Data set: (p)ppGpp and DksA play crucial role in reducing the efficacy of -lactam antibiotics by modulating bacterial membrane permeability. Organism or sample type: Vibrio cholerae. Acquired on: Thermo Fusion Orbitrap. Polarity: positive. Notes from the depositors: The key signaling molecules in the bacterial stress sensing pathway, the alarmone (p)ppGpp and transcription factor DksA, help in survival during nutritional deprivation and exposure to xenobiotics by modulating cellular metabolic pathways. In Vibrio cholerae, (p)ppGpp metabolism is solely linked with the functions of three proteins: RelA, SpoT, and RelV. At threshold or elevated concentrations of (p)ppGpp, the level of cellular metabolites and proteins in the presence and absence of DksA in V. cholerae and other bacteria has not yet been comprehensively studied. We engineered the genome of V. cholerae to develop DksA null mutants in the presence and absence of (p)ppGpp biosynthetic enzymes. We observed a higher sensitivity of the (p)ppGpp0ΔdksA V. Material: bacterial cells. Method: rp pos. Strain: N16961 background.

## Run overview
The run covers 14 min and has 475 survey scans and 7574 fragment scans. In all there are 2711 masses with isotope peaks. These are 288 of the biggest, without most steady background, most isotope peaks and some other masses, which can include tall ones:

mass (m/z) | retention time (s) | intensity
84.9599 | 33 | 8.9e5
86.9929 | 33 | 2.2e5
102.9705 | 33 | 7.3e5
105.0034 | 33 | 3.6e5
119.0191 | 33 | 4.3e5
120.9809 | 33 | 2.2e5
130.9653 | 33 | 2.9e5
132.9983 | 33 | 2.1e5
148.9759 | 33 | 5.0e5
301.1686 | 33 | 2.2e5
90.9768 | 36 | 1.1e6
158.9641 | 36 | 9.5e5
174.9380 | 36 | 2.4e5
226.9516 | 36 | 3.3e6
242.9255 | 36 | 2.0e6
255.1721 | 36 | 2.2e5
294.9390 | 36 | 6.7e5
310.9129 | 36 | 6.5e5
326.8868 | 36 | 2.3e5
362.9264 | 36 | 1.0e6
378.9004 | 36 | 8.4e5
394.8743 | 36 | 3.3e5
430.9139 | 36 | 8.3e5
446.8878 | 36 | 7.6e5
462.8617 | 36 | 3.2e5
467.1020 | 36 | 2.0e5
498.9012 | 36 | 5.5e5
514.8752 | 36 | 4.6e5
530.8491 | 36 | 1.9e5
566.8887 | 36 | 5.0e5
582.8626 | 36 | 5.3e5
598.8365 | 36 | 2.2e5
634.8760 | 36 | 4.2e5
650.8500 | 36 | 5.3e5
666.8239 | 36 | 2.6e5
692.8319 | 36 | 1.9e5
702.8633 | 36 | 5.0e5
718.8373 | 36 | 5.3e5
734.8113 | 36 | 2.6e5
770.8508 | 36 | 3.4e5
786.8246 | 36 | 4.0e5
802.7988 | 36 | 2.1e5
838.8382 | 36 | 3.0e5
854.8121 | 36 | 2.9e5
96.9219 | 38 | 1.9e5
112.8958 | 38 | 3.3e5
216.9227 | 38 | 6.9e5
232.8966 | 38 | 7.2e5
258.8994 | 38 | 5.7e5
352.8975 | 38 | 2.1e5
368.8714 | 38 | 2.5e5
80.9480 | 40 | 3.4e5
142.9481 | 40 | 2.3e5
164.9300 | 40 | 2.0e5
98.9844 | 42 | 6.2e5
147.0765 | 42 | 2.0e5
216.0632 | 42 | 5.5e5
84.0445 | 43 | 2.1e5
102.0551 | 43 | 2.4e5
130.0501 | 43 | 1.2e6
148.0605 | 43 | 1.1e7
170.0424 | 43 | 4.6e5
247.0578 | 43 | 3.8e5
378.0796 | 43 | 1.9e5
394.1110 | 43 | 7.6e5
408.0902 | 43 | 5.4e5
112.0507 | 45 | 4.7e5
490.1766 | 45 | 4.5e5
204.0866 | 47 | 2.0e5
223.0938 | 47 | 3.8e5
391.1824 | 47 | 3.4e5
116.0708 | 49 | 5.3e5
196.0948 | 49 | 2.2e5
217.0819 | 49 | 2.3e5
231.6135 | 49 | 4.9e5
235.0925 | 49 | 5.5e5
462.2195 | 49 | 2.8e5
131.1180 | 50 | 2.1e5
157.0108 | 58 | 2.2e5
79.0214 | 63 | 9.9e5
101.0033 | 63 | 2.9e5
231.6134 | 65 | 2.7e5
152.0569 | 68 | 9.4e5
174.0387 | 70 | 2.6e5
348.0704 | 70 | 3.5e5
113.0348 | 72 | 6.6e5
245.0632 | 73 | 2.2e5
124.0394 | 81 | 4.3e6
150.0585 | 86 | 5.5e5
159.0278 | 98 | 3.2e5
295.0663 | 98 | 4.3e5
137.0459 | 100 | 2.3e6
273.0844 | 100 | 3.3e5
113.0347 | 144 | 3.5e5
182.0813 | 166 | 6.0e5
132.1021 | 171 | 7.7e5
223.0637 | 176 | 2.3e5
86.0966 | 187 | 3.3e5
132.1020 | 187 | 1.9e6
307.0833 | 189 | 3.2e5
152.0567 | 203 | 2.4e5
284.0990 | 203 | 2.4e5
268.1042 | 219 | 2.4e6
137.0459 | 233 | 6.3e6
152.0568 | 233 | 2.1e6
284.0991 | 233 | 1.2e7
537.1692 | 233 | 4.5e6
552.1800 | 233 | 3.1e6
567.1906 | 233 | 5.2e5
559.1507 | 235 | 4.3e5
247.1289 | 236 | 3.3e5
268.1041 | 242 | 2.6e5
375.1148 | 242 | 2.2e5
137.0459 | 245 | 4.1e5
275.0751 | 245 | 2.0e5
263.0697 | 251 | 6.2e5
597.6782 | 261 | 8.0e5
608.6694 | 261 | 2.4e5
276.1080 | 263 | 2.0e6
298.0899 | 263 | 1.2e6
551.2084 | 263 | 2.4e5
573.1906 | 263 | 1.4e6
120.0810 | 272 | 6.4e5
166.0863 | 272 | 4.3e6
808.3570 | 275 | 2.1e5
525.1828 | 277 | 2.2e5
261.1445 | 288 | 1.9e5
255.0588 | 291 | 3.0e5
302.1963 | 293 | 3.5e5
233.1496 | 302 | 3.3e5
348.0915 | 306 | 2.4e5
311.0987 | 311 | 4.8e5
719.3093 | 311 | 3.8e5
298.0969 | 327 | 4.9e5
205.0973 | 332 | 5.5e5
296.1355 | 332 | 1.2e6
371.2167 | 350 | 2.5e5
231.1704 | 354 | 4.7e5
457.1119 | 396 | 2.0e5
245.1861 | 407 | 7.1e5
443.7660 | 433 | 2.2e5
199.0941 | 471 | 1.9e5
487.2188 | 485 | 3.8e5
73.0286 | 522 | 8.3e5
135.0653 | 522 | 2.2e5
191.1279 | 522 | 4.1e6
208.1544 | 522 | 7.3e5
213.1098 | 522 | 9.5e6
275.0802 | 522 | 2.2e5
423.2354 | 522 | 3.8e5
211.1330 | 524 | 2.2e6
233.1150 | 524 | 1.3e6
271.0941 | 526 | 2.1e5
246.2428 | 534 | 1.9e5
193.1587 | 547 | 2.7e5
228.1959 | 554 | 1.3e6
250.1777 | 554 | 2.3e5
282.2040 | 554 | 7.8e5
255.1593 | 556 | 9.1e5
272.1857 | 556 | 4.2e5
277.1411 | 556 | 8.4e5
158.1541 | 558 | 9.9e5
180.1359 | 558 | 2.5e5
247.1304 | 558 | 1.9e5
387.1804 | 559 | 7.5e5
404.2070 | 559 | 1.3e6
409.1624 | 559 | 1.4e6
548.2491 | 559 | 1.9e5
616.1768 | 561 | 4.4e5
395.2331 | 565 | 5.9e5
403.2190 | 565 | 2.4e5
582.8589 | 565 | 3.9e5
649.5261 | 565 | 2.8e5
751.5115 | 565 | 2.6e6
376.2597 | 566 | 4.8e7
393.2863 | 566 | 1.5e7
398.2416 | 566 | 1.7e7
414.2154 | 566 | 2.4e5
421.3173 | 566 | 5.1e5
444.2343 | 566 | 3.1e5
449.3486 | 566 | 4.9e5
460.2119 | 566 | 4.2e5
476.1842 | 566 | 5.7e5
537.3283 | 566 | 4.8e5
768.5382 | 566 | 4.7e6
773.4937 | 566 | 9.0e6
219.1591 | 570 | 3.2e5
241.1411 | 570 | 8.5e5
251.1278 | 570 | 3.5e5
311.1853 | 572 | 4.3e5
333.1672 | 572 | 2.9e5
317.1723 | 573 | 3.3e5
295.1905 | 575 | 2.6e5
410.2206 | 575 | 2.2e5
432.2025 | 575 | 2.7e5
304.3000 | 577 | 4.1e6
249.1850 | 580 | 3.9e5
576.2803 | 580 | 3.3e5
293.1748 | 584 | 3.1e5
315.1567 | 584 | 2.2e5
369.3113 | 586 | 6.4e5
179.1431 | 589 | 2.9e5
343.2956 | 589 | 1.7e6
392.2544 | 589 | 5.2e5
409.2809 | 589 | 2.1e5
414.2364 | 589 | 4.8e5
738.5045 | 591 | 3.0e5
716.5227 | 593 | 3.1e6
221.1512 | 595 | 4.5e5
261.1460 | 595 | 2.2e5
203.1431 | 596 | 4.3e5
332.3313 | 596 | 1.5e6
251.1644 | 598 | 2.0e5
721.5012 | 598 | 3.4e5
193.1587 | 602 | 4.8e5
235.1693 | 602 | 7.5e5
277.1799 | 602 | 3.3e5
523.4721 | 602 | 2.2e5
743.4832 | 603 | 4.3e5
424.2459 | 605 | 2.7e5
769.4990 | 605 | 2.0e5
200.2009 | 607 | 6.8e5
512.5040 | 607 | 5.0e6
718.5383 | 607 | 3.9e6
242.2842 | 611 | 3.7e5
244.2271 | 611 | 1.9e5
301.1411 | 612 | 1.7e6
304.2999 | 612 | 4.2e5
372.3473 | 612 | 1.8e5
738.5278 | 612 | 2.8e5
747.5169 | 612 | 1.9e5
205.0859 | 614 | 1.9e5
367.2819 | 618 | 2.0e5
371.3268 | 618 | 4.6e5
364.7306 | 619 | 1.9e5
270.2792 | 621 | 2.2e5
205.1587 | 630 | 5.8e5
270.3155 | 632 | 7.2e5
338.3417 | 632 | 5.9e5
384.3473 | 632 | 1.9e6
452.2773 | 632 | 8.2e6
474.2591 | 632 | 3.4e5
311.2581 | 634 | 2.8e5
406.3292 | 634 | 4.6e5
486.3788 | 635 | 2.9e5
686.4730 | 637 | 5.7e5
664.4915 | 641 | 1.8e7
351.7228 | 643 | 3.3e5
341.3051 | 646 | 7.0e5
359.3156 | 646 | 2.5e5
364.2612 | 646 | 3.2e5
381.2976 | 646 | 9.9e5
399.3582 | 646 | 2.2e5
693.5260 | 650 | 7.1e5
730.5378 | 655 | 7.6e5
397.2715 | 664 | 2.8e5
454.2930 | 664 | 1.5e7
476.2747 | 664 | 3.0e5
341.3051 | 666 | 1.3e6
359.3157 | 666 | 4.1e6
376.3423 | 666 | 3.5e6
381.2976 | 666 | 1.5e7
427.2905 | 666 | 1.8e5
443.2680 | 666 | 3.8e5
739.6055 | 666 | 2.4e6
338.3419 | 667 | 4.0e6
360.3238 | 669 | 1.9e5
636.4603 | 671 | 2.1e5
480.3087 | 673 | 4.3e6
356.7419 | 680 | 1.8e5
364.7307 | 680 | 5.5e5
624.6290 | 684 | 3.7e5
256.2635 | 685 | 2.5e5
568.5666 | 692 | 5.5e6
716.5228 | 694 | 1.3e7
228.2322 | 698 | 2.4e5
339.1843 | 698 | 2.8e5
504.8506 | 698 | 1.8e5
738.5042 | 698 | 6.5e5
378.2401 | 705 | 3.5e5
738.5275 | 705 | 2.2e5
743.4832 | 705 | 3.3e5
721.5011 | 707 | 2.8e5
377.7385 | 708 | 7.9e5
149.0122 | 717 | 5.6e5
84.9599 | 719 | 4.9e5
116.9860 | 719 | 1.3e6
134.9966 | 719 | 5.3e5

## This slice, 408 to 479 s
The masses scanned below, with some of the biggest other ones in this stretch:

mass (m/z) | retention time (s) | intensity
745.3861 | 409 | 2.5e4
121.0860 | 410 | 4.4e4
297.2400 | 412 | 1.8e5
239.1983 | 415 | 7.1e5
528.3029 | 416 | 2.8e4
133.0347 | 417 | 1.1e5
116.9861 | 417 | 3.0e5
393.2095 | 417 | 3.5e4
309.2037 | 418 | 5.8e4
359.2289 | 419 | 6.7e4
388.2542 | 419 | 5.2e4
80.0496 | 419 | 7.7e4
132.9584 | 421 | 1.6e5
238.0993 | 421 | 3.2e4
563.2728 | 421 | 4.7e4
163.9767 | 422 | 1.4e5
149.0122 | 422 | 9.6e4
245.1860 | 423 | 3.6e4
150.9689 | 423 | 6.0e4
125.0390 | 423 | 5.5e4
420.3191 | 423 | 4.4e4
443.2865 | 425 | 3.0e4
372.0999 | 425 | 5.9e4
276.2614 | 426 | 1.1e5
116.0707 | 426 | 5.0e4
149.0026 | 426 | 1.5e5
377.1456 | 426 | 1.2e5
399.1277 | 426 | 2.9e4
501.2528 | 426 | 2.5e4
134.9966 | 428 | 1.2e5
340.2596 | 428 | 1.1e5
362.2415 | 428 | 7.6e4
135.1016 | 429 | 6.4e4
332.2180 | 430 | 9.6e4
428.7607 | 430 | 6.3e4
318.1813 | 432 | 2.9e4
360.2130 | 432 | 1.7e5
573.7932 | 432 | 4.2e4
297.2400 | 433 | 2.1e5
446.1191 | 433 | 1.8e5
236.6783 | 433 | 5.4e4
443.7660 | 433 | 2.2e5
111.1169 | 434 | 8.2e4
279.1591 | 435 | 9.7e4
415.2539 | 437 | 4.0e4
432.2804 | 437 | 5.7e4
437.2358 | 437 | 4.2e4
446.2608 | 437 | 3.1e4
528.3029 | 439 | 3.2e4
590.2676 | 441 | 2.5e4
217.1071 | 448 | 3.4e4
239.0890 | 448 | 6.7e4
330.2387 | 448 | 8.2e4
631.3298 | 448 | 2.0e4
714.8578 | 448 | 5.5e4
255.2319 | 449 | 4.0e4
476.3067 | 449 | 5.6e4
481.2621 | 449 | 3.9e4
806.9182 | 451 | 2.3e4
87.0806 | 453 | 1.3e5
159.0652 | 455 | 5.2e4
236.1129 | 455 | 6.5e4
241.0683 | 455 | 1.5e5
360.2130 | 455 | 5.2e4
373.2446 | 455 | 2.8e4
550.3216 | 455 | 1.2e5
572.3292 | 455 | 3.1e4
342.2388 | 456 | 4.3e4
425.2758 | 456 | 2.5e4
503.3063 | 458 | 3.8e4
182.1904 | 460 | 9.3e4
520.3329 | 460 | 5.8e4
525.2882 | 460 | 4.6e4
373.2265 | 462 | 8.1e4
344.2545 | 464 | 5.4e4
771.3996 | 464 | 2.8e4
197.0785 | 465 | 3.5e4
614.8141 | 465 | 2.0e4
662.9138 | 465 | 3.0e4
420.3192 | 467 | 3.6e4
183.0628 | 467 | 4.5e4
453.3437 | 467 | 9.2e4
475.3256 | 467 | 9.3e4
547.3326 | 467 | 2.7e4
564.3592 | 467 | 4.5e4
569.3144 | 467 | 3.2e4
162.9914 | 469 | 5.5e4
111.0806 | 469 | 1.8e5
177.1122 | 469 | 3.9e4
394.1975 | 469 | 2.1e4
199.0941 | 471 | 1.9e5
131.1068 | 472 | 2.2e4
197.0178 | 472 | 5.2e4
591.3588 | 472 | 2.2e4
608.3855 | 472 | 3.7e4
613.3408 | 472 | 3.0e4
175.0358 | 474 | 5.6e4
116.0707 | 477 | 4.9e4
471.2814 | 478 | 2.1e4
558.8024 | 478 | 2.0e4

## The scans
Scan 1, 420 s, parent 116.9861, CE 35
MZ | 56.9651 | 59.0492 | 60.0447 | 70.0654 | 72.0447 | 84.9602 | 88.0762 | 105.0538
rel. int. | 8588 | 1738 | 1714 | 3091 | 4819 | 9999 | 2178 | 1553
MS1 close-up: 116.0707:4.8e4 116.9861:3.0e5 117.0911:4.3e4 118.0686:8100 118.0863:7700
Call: Likely inorganic or metal-containing ion. A better scan would help confirm this. Estimated probability 0.78.

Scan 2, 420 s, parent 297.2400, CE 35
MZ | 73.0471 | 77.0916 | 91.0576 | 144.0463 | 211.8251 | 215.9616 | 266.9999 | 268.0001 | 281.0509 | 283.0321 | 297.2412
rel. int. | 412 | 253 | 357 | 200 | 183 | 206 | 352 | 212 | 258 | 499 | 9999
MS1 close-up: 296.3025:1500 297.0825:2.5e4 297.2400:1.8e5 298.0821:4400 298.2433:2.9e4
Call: Composition C16H34NaO3+; not identified further. Another ion of the same compound would help confirm this.

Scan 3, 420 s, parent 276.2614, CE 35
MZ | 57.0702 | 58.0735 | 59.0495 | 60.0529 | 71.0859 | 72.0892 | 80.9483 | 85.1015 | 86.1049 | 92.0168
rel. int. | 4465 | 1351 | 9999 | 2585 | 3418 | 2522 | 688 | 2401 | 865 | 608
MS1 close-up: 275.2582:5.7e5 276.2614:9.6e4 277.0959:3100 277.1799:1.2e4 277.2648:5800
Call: Likely formula C16H34O3 ([M+H]+, ion C16H35O3+). The selected precursor is its M+1 isotope peak. Estimated probability 0.92.

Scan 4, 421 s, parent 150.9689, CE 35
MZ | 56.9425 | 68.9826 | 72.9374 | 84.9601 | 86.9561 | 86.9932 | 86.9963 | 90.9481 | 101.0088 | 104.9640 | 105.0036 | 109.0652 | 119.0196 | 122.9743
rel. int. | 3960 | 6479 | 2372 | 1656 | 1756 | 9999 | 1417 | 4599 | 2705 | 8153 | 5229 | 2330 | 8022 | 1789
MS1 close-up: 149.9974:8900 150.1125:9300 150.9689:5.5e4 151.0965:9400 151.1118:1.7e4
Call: Likely iron adduct ion: FeC2H7O4+. Estimated probability 0.97.

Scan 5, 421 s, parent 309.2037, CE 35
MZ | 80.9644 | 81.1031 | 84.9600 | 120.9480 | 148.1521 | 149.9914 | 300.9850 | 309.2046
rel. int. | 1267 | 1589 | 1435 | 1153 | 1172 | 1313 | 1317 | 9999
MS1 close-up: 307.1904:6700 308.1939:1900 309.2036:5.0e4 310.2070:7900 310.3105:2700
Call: Composition C16H30NaO4+; not identified further. Another ion of the same compound would help confirm this.

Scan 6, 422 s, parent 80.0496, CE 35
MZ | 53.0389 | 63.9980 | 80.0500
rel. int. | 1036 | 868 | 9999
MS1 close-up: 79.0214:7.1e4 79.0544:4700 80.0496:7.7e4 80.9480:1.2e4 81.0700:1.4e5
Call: Best ion formula, uncertain: C5H6N+. Estimated probability 0.87.
Peaks:
- m/z 53.0389 C4H5+
- m/z 80.0500 precursor

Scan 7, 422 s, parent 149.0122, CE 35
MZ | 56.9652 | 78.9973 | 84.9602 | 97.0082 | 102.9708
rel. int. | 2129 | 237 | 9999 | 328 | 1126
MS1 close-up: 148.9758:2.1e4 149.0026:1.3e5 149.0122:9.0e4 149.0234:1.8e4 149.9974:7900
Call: Likely calcium adduct ion: CaC3H9O4+. Estimated probability 0.96. The spectrum may be mixed.

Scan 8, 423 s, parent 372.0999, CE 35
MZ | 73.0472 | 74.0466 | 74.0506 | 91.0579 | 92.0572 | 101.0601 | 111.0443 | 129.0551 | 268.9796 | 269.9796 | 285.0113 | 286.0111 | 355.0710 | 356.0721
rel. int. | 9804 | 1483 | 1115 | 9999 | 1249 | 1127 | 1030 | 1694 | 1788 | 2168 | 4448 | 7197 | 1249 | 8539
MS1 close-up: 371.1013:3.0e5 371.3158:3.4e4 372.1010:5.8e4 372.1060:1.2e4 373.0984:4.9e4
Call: By mass alone: 129.0551 C6H9O3+, 111.0443 C6H7O2+, 101.0601 C5H9O2+.

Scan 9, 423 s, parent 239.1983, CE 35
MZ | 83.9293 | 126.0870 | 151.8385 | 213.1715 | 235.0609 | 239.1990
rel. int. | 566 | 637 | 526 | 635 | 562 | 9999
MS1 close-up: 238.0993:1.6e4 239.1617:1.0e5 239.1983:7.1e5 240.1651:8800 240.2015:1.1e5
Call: Likely siloxane background ion. A better scan would help confirm this. Estimated probability 0.93.

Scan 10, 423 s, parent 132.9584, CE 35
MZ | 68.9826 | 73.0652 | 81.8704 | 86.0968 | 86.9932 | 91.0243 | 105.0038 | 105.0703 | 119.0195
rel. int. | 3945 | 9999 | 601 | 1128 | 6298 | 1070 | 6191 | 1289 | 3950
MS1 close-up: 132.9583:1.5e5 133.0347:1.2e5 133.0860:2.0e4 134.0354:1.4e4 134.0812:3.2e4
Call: Unassigned. The spectrum may be mixed.

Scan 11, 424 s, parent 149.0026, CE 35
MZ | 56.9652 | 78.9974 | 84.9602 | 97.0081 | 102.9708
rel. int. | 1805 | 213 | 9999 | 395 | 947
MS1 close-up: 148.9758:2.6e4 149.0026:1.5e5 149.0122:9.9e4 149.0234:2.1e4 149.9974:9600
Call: Likely calcium adduct ion: CaC5H5N2O+. Estimated probability 0.70. The spectrum may be mixed.

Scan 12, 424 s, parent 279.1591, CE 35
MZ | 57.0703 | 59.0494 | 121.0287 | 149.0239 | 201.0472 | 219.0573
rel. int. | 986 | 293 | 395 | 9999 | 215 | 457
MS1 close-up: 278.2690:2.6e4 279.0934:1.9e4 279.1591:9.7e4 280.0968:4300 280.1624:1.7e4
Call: Likely Dibutyl phthalate, CCCCOC(=O)c1ccccc1C(=O)OCCCC or a close isomer (C16H22O4, [M+H]+). Estimated probability 0.82. Likely class: Benzene and substituted derivatives.
Peaks:
- m/z 57.0703 C4H9+
- m/z 149.0239 C8H5O3+

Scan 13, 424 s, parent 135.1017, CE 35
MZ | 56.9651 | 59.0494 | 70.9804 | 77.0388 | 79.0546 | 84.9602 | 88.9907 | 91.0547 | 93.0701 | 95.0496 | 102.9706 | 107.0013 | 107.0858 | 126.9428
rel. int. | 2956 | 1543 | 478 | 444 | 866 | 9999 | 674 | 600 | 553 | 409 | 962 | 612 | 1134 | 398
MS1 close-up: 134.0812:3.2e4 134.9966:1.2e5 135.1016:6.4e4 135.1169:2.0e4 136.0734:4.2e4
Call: Best ion formula, uncertain: C6H15O3+. Some main peaks are unassigned, so the spectrum may be mixed. The spectrum may be mixed.

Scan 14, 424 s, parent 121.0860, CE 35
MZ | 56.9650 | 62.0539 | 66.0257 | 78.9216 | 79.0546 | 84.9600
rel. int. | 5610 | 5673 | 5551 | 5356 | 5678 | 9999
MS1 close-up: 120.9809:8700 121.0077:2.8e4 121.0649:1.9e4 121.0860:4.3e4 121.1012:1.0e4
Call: Best ion formula, uncertain: C5H13O3+. Some main peaks are unassigned, so the spectrum may be mixed. The spectrum may be mixed.

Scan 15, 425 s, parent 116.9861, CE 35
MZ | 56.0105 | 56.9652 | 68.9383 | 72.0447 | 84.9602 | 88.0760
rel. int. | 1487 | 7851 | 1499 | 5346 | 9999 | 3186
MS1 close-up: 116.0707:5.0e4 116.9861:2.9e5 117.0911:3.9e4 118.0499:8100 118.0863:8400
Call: Likely inorganic or metal-containing ion. A better scan would help confirm this. Estimated probability 0.78.

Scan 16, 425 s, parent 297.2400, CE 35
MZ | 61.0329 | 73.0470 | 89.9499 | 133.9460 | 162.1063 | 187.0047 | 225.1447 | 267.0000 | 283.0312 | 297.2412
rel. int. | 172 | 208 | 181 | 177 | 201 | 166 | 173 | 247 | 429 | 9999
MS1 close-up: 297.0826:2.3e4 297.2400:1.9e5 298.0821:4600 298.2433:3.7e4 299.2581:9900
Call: Likely siloxane background ion. A better scan would help confirm this. Estimated probability 0.93.

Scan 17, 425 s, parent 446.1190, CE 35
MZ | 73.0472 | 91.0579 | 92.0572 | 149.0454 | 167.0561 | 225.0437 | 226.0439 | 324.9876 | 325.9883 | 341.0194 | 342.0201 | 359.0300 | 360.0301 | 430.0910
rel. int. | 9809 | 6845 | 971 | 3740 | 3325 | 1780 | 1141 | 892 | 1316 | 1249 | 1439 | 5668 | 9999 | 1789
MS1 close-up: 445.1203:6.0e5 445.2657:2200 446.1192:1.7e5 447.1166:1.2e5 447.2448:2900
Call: Likely siloxane background ion. Estimated probability 0.95.

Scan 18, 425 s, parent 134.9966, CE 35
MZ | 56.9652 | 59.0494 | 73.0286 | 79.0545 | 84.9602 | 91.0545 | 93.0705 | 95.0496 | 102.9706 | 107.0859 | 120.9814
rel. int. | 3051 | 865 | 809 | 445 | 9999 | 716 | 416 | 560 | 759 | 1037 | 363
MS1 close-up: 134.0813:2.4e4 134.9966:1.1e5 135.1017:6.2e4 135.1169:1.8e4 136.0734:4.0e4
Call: Likely calcium adduct ion: CaC2H7O4+. Estimated probability 0.78. The spectrum may be mixed.

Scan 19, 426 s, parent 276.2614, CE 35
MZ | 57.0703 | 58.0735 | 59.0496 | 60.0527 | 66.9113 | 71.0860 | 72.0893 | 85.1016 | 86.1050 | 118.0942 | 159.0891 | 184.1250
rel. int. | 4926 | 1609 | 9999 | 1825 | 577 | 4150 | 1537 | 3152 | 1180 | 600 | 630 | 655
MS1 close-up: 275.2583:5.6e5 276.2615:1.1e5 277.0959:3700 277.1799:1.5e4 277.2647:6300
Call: Likely formula C16H34O3 ([M+H]+, ion C16H35O3+). The selected precursor is its M+1 isotope peak. Estimated probability 0.92.

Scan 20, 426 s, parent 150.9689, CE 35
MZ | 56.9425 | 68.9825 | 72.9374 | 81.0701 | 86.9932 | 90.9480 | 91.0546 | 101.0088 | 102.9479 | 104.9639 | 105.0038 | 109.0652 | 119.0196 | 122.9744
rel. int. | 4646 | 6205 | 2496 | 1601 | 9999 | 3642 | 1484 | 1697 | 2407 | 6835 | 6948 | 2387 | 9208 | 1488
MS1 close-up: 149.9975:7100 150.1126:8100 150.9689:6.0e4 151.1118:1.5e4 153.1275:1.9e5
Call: Precursor loses CO to 122.9744, CH2O2 to 104.9639, C2H4O2 to 90.9480.

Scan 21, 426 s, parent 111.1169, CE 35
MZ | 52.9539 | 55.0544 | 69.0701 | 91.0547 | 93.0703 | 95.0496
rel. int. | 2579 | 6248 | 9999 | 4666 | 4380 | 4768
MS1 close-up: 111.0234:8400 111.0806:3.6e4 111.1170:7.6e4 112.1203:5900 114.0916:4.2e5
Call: Composition C8H15+; not identified further.

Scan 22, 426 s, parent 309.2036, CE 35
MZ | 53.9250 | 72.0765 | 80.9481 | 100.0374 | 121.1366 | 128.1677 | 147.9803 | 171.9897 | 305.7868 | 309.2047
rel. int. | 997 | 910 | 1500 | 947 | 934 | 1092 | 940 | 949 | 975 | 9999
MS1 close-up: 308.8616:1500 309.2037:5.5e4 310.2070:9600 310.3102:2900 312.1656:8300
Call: Composition C16H30NaO4+; not identified further. Another ion of the same compound would help confirm this.

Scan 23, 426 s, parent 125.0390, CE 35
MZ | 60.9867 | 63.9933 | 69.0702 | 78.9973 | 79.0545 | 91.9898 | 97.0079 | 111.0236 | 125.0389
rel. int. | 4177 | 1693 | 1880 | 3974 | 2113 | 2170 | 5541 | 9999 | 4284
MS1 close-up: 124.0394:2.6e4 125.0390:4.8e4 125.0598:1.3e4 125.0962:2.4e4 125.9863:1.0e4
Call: Likely aluminium adduct ion: AlC2H10O4+. Estimated probability 0.86.

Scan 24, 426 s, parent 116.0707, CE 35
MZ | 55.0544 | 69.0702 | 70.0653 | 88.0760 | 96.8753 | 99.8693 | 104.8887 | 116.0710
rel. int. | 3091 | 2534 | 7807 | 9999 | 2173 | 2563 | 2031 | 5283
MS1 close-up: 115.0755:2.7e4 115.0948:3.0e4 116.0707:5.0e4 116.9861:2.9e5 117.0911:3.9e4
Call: Likely formula C5H9NO2 ([M+H]+, ion C5H10NO2+). Estimated probability 0.83.
Structure candidates, most likely first:
- N-Formylmorpholine, O=CN1CCOCC1 as [M+H]+: 5%
- N-Lactoyl ethanolamine, CC(O)C(=O)NCCO as [M+H-H2O]+: 5%
- [(Z)-2-(dimethylamino)ethenyl] formate, CN(C)C=COC=O as [M+H]+: 3%
- CCC1(O)CNC1=O as [M+H]+ (in silico): 3%
- something else: 84%
Peaks:
- m/z 55.0544 C4H7+
- m/z 70.0653 C4H8N+
- m/z 88.0760 C4H10NO+
- m/z 116.0710 precursor

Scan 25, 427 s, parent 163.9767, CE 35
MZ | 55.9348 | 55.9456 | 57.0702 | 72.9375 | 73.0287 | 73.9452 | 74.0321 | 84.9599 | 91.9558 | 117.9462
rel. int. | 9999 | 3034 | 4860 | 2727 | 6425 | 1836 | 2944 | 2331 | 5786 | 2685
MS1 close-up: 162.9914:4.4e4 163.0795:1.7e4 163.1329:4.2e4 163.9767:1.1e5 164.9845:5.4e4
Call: Likely inorganic or metal-containing ion. Estimated probability 0.80.

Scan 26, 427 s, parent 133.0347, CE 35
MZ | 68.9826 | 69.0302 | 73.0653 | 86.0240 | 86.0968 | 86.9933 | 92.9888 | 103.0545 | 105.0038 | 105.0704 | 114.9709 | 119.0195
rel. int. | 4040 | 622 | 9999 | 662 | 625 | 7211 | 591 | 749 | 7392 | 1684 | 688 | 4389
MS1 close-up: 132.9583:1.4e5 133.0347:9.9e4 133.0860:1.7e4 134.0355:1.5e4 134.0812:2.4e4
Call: Likely magnesium adduct ion: MgC3H9O4+. Estimated probability 0.97. The spectrum may be mixed.

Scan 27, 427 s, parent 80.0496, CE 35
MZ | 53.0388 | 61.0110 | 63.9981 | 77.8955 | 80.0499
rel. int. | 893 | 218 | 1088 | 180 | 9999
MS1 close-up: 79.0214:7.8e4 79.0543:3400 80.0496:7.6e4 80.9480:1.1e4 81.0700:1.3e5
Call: Best ion formula, uncertain: C5H6N+.

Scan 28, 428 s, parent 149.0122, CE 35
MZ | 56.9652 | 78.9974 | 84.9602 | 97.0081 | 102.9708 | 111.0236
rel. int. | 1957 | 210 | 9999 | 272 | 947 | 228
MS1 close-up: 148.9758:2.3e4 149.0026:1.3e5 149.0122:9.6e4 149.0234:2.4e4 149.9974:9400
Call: Likely calcium adduct ion: CaC3H9O4+. Estimated probability 0.96. The spectrum may be mixed.

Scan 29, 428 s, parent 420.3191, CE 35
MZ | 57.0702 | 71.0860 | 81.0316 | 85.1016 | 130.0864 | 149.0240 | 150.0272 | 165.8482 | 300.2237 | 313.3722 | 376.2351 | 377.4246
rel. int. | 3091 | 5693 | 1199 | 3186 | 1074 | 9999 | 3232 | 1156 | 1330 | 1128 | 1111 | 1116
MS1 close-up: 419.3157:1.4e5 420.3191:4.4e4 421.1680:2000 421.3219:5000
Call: Tentatively Diisononyl phthalate, CC(C)CCCCCCOC(=O)c1ccccc1C(=O)OCCCCCCC(C)C or a related isomer (C26H42O4, [M+H]+). Estimated probability 0.54. Likely class: Benzene and substituted derivatives. The selected precursor is its M+1 isotope peak.

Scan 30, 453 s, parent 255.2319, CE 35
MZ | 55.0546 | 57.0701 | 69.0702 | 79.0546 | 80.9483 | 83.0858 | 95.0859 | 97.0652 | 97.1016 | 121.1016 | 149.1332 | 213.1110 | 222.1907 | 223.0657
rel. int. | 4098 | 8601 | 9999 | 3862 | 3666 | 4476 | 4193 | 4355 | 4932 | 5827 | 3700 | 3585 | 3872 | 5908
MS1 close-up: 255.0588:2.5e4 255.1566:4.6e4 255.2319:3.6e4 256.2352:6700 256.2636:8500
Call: Likely formula C16H30O2 ([M+H]+, ion C16H31O2+). Estimated probability 0.84. The spectrum may be mixed.
Peaks:
- m/z 55.0546 C4H7+
- m/z 57.0701 C4H9+
- m/z 69.0702 C5H9+
- m/z 79.0546 C6H7+
- m/z 83.0858 C6H11+
- m/z 95.0859 C7H11+
- m/z 97.0652 C6H9O+
- m/z 97.1016 C7H13+
- m/z 121.1016 C9H13+

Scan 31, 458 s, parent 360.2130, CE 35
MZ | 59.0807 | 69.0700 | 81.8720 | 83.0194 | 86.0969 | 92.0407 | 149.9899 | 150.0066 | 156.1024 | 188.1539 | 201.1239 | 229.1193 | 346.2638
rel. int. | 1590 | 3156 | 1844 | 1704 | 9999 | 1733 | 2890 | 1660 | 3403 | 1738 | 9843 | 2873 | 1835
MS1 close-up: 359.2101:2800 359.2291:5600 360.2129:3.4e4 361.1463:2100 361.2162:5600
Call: Best ion formula, uncertain: C16H30N3O6+. Estimated probability 0.74.
Structure candidates for C16H29N3O6 [M+H]+, most likely first:
- Leu-Asp-Leu, CC(C)CC(N)C(=O)NC(CC(=O)O)C(=O)NC(CC(C)C)C(=O)O: 8%
- Asp-Ile-Ile, CCC(C)C(NC(=O)C(NC(=O)C(N)CC(=O)O)C(C)CC)C(=O)O: 8%
- Ile-Asp-Ile, CCC(C)C(N)C(=O)NC(CC(=O)O)C(=O)NC(C(=O)O)C(C)CC: 8%
- Ile-Ile-Asp, CCC(C)C(N)C(=O)NC(C(=O)NC(CC(=O)O)C(=O)O)C(C)CC: 7%
- Asp-Ile-Leu, CCC(C)C(NC(=O)C(N)CC(=O)O)C(=O)NC(CC(C)C)C(=O)O: 6%
- something else: 63%
Peaks:
- m/z 69.0700 C5H9+
- m/z 86.0969 C5H12N+
- m/z 156.1024 C8H14NO2+
- m/z 201.1239 C9H17N2O3+
- m/z 229.1193 C10H17N2O4+

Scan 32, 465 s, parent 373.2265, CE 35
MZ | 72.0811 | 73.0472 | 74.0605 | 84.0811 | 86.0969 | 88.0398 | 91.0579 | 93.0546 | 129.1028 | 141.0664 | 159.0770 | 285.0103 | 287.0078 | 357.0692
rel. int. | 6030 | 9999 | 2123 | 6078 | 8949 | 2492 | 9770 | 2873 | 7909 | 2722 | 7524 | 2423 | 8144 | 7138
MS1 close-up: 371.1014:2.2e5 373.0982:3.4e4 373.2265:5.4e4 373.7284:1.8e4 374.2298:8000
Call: By mass alone: 159.0770 C6H11N2O3+, 141.0664 C6H9N2O2+, 129.1028 C6H13N2O+, 93.0546 C3H9O3+, 88.0398 C3H6NO2+, 86.0969 C5H12N+, 84.0811 C5H10N+, 74.0605 C3H8NO+, 72.0811 C4H10N+. The spectrum may be mixed.

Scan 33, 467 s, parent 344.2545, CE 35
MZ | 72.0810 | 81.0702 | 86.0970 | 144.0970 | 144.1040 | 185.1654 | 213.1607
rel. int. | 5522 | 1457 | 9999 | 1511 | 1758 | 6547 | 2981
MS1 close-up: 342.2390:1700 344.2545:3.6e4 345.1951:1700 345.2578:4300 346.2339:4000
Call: Likely formula C17H33N3O4 ([M+H]+, ion C17H34N3O4+). Estimated probability 0.96. Likely class: Polypeptides.
Structure candidates for C17H33N3O4 [M+H]+, most likely first:
- Val-Ile-Ile, CCC(C)C(NC(=O)C(NC(=O)C(N)C(C)C)C(C)CC)C(=O)O: 6%
- Val-Ile-Leu, CCC(C)C(NC(=O)C(N)C(C)C)C(=O)NC(CC(C)C)C(=O)O: 4%
- Val-Leu-Ile, CCC(C)C(NC(=O)C(CC(C)C)NC(=O)C(N)C(C)C)C(=O)O: 3%
- something else: 87%
Peaks:
- m/z 72.0810 C4H10N+
- m/z 81.0702 C6H9+
- m/z 86.0970 C5H12N+
- m/z 185.1654 C10H21N2O+
- m/z 213.1607 C11H21N2O2+

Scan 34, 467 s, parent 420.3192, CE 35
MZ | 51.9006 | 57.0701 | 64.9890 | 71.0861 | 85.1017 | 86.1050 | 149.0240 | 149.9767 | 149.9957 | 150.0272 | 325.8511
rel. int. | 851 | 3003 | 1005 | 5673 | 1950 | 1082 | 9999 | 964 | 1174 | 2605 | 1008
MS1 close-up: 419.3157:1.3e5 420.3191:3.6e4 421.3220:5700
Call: Likely formula C26H42O4 ([M+H]+, ion C26H43O4+). Estimated probability 0.93. Likely class: Benzene and substituted derivatives. The selected precursor is its M+1 isotope peak.

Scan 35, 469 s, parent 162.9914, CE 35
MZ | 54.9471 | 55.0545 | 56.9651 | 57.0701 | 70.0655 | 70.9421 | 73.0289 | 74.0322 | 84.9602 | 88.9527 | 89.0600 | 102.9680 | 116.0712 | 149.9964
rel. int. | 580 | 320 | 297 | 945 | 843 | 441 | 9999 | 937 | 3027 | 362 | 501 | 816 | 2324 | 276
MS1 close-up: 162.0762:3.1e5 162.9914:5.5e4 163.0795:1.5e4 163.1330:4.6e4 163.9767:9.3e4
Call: Unassigned. The spectrum may be mixed.

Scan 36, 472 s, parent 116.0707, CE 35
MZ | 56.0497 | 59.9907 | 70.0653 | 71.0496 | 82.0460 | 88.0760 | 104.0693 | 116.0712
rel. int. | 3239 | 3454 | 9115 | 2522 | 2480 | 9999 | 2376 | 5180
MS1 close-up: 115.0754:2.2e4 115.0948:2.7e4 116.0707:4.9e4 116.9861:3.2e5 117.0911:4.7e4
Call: Likely formula C5H9NO2 ([M+H]+, ion C5H10NO2+). Estimated probability 0.81.
Peaks:
- m/z 56.0497 C3H6N+
- m/z 70.0653 C4H8N+
- m/z 71.0496 C4H7O+
- m/z 88.0760 C4H10NO+
- m/z 116.0712 precursor

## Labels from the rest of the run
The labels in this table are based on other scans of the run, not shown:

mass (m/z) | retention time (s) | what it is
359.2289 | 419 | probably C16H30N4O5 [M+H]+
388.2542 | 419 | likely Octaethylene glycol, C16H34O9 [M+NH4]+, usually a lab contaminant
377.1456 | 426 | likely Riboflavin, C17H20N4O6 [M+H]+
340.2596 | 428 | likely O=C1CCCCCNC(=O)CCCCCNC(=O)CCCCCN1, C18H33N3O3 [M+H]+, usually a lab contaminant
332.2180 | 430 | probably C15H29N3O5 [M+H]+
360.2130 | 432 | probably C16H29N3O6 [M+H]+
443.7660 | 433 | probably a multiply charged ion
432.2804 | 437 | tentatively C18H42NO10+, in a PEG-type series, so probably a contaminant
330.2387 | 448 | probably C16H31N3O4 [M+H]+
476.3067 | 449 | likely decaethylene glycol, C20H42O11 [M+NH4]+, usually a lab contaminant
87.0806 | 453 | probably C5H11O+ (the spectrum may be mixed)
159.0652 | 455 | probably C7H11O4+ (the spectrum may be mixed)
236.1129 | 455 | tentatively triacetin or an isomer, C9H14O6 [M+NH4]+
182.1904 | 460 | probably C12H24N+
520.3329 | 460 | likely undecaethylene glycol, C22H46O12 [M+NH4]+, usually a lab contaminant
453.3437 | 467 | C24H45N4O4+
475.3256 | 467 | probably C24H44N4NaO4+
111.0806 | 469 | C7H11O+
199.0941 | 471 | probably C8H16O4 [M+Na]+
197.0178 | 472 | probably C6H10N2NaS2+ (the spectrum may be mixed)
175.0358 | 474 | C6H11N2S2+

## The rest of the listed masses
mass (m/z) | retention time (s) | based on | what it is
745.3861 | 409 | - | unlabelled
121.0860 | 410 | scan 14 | tentatively C5H13O3+ (the spectrum may be mixed)
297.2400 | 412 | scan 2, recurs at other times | probably C16H34NaO3+ (perhaps background, or a peak's tail)
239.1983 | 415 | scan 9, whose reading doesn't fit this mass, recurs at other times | unlabelled (perhaps background, or a peak's tail)
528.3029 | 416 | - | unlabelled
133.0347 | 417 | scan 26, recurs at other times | probably a magnesium adduct ion (perhaps background, or a peak's tail)
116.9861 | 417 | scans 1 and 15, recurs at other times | probably an inorganic or metal-containing ion (perhaps background, or a peak's tail)
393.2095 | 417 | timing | probably [M+Na]+ of the molecule that gives 388.2542 (likely Octaethylene glycol), usually a lab contaminant
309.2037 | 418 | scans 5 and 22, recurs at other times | probably C16H30NaO4+ (perhaps background, or a peak's tail)
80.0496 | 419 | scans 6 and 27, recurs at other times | tentatively C5H6N+ (perhaps background, or a peak's tail)
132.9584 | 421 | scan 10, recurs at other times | unlabelled (perhaps background, or a peak's tail)
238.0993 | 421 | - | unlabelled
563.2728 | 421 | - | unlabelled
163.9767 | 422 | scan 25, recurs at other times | probably an inorganic or metal-containing ion (perhaps background, or a peak's tail)
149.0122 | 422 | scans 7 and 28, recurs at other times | probably a calcium adduct ion (perhaps background, or a peak's tail)
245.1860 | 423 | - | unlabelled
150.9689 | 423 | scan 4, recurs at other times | probably an iron adduct ion (perhaps background, or a peak's tail)
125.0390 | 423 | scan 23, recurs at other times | probably an aluminium adduct ion (perhaps background, or a peak's tail)
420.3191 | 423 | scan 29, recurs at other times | perhaps an isotope peak of C26H43O4+ (perhaps background, or a peak's tail)
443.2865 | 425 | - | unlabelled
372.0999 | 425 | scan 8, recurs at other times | unlabelled (perhaps background, or a peak's tail)
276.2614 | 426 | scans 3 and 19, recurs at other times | perhaps an isotope peak of C16H35O3+ (perhaps background, or a peak's tail)
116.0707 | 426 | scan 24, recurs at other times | probably C5H9NO2 [M+H]+ (perhaps background, or a peak's tail)
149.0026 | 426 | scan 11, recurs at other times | probably a calcium adduct ion (perhaps background, or a peak's tail)
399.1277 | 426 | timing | probably [M+Na]+ of the molecule that gives 377.1456 (likely Riboflavin)
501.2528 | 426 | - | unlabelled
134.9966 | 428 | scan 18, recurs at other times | probably a calcium adduct ion (perhaps background, or a peak's tail)
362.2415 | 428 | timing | probably [M+Na]+ of the molecule that gives 340.2596 (likely O=C1CCCCCNC(=O)CCCCCNC(=O)CCCCCN1), usually a lab contaminant
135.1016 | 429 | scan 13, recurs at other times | tentatively C6H15O3+ (the spectrum may be mixed) (perhaps background, or a peak's tail)
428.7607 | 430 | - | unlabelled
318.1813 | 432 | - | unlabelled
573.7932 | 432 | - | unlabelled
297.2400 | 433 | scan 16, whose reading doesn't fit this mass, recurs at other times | unlabelled (perhaps background, or a peak's tail)
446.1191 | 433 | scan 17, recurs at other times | probably a siloxane background ion (perhaps background, or a peak's tail)
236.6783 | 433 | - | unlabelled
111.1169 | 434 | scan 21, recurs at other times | probably C8H15+ (perhaps background, or a peak's tail)
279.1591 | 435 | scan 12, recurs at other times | likely Dibutyl phthalate or an isomer, C16H22O4 [M+H]+, usually a lab contaminant (perhaps background, or a peak's tail)
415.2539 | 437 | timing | probably [M+H]+ of the molecule that gives 432.2804 (tentatively C18H38O10), in a PEG-type series, so probably a contaminant
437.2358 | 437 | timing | probably [M+Na]+ of the molecule that gives 432.2804 (tentatively C18H38O10), in a PEG-type series, so probably a contaminant
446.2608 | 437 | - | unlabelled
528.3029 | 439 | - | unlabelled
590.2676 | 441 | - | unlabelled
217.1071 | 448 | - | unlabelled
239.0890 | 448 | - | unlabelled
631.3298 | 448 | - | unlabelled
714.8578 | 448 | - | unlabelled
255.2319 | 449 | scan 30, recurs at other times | probably C16H30O2 [M+H]+ (the spectrum may be mixed) (perhaps background, or a peak's tail)
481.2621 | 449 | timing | probably [M+Na]+ of the molecule that gives 476.3067 (likely decaethylene glycol), usually a lab contaminant
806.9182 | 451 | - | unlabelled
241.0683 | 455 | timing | probably [M+Na]+ of the molecule that gives 236.1129 (tentatively triacetin or an isomer)
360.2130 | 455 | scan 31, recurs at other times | tentatively C16H30N3O6+ (perhaps background, or a peak's tail)
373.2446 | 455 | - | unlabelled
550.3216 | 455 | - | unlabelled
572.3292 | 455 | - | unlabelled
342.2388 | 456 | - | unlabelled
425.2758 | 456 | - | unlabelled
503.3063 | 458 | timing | probably [M+H]+ of the molecule that gives 520.3329 (likely undecaethylene glycol), usually a lab contaminant
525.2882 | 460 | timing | probably [M+Na]+ of the molecule that gives 520.3329 (likely undecaethylene glycol), usually a lab contaminant
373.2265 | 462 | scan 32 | unlabelled
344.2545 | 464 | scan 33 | probably C17H33N3O4 [M+H]+
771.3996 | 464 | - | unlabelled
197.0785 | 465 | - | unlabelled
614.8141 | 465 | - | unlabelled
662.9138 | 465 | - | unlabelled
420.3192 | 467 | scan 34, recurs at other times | perhaps an isotope peak of C26H43O4+ (perhaps background, or a peak's tail)
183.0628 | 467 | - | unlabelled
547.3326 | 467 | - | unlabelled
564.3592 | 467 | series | likely an ethoxylated polymer, one of a series 44.026 Da apart in neutral mass
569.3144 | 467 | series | likely an ethoxylated polymer, one of a series 44.026 Da apart in neutral mass
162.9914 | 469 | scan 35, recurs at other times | unlabelled (perhaps background, or a peak's tail)
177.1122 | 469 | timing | probably [M+H]+ of the molecule that gives 199.0941 (C8H16O4)
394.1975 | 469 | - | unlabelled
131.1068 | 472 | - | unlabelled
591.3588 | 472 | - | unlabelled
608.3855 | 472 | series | likely an ethoxylated polymer, one of a series 44.026 Da apart in neutral mass
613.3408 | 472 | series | likely an ethoxylated polymer, one of a series 44.026 Da apart in neutral mass
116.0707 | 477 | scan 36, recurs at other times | probably C5H9NO2 [M+H]+ (perhaps background, or a peak's tail)
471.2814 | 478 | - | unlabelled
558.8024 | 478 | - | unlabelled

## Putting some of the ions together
- At 419 s, 2 masses probably come from one molecule, likely Octaethylene glycol (C16H34O9), usually a lab contaminant: 388.2542 [M+NH4]+ and 393.2095 [M+Na]+.
- At 426 s, 2 masses probably come from one molecule, likely Riboflavin (C17H20N4O6): 377.1456 [M+H]+ and 399.1277 [M+Na]+.
- At 428 s, 2 masses probably come from one molecule, likely O=C1CCCCCNC(=O)CCCCCNC(=O)CCCCCN1 (C18H33N3O3), usually a lab contaminant: 340.2596 [M+H]+ and 362.2415 [M+Na]+.
- At 437 s, 3 masses probably come from one molecule, C18H38O10, in a PEG-type series, so probably a contaminant: 432.2804 [M+NH4]+, 415.2539 [M+H]+ and 437.2358 [M+Na]+.
- At 449 s, 2 masses probably come from one molecule, likely decaethylene glycol (C20H42O11), usually a lab contaminant: 476.3067 [M+NH4]+ and 481.2621 [M+Na]+.
- At 455 s, 2 masses probably come from one molecule, tentatively triacetin or an isomer (C9H14O6): 236.1129 [M+NH4]+ and 241.0683 [M+Na]+.
- At 460 s, 3 masses probably come from one molecule, likely undecaethylene glycol (C22H46O12), usually a lab contaminant: 520.3329 [M+NH4]+, 503.3063 [M+H]+ and 525.2882 [M+Na]+.
- At 471 s, 2 masses probably come from one molecule, C8H16O4: 199.0941 [M+Na]+ and 177.1122 [M+H]+.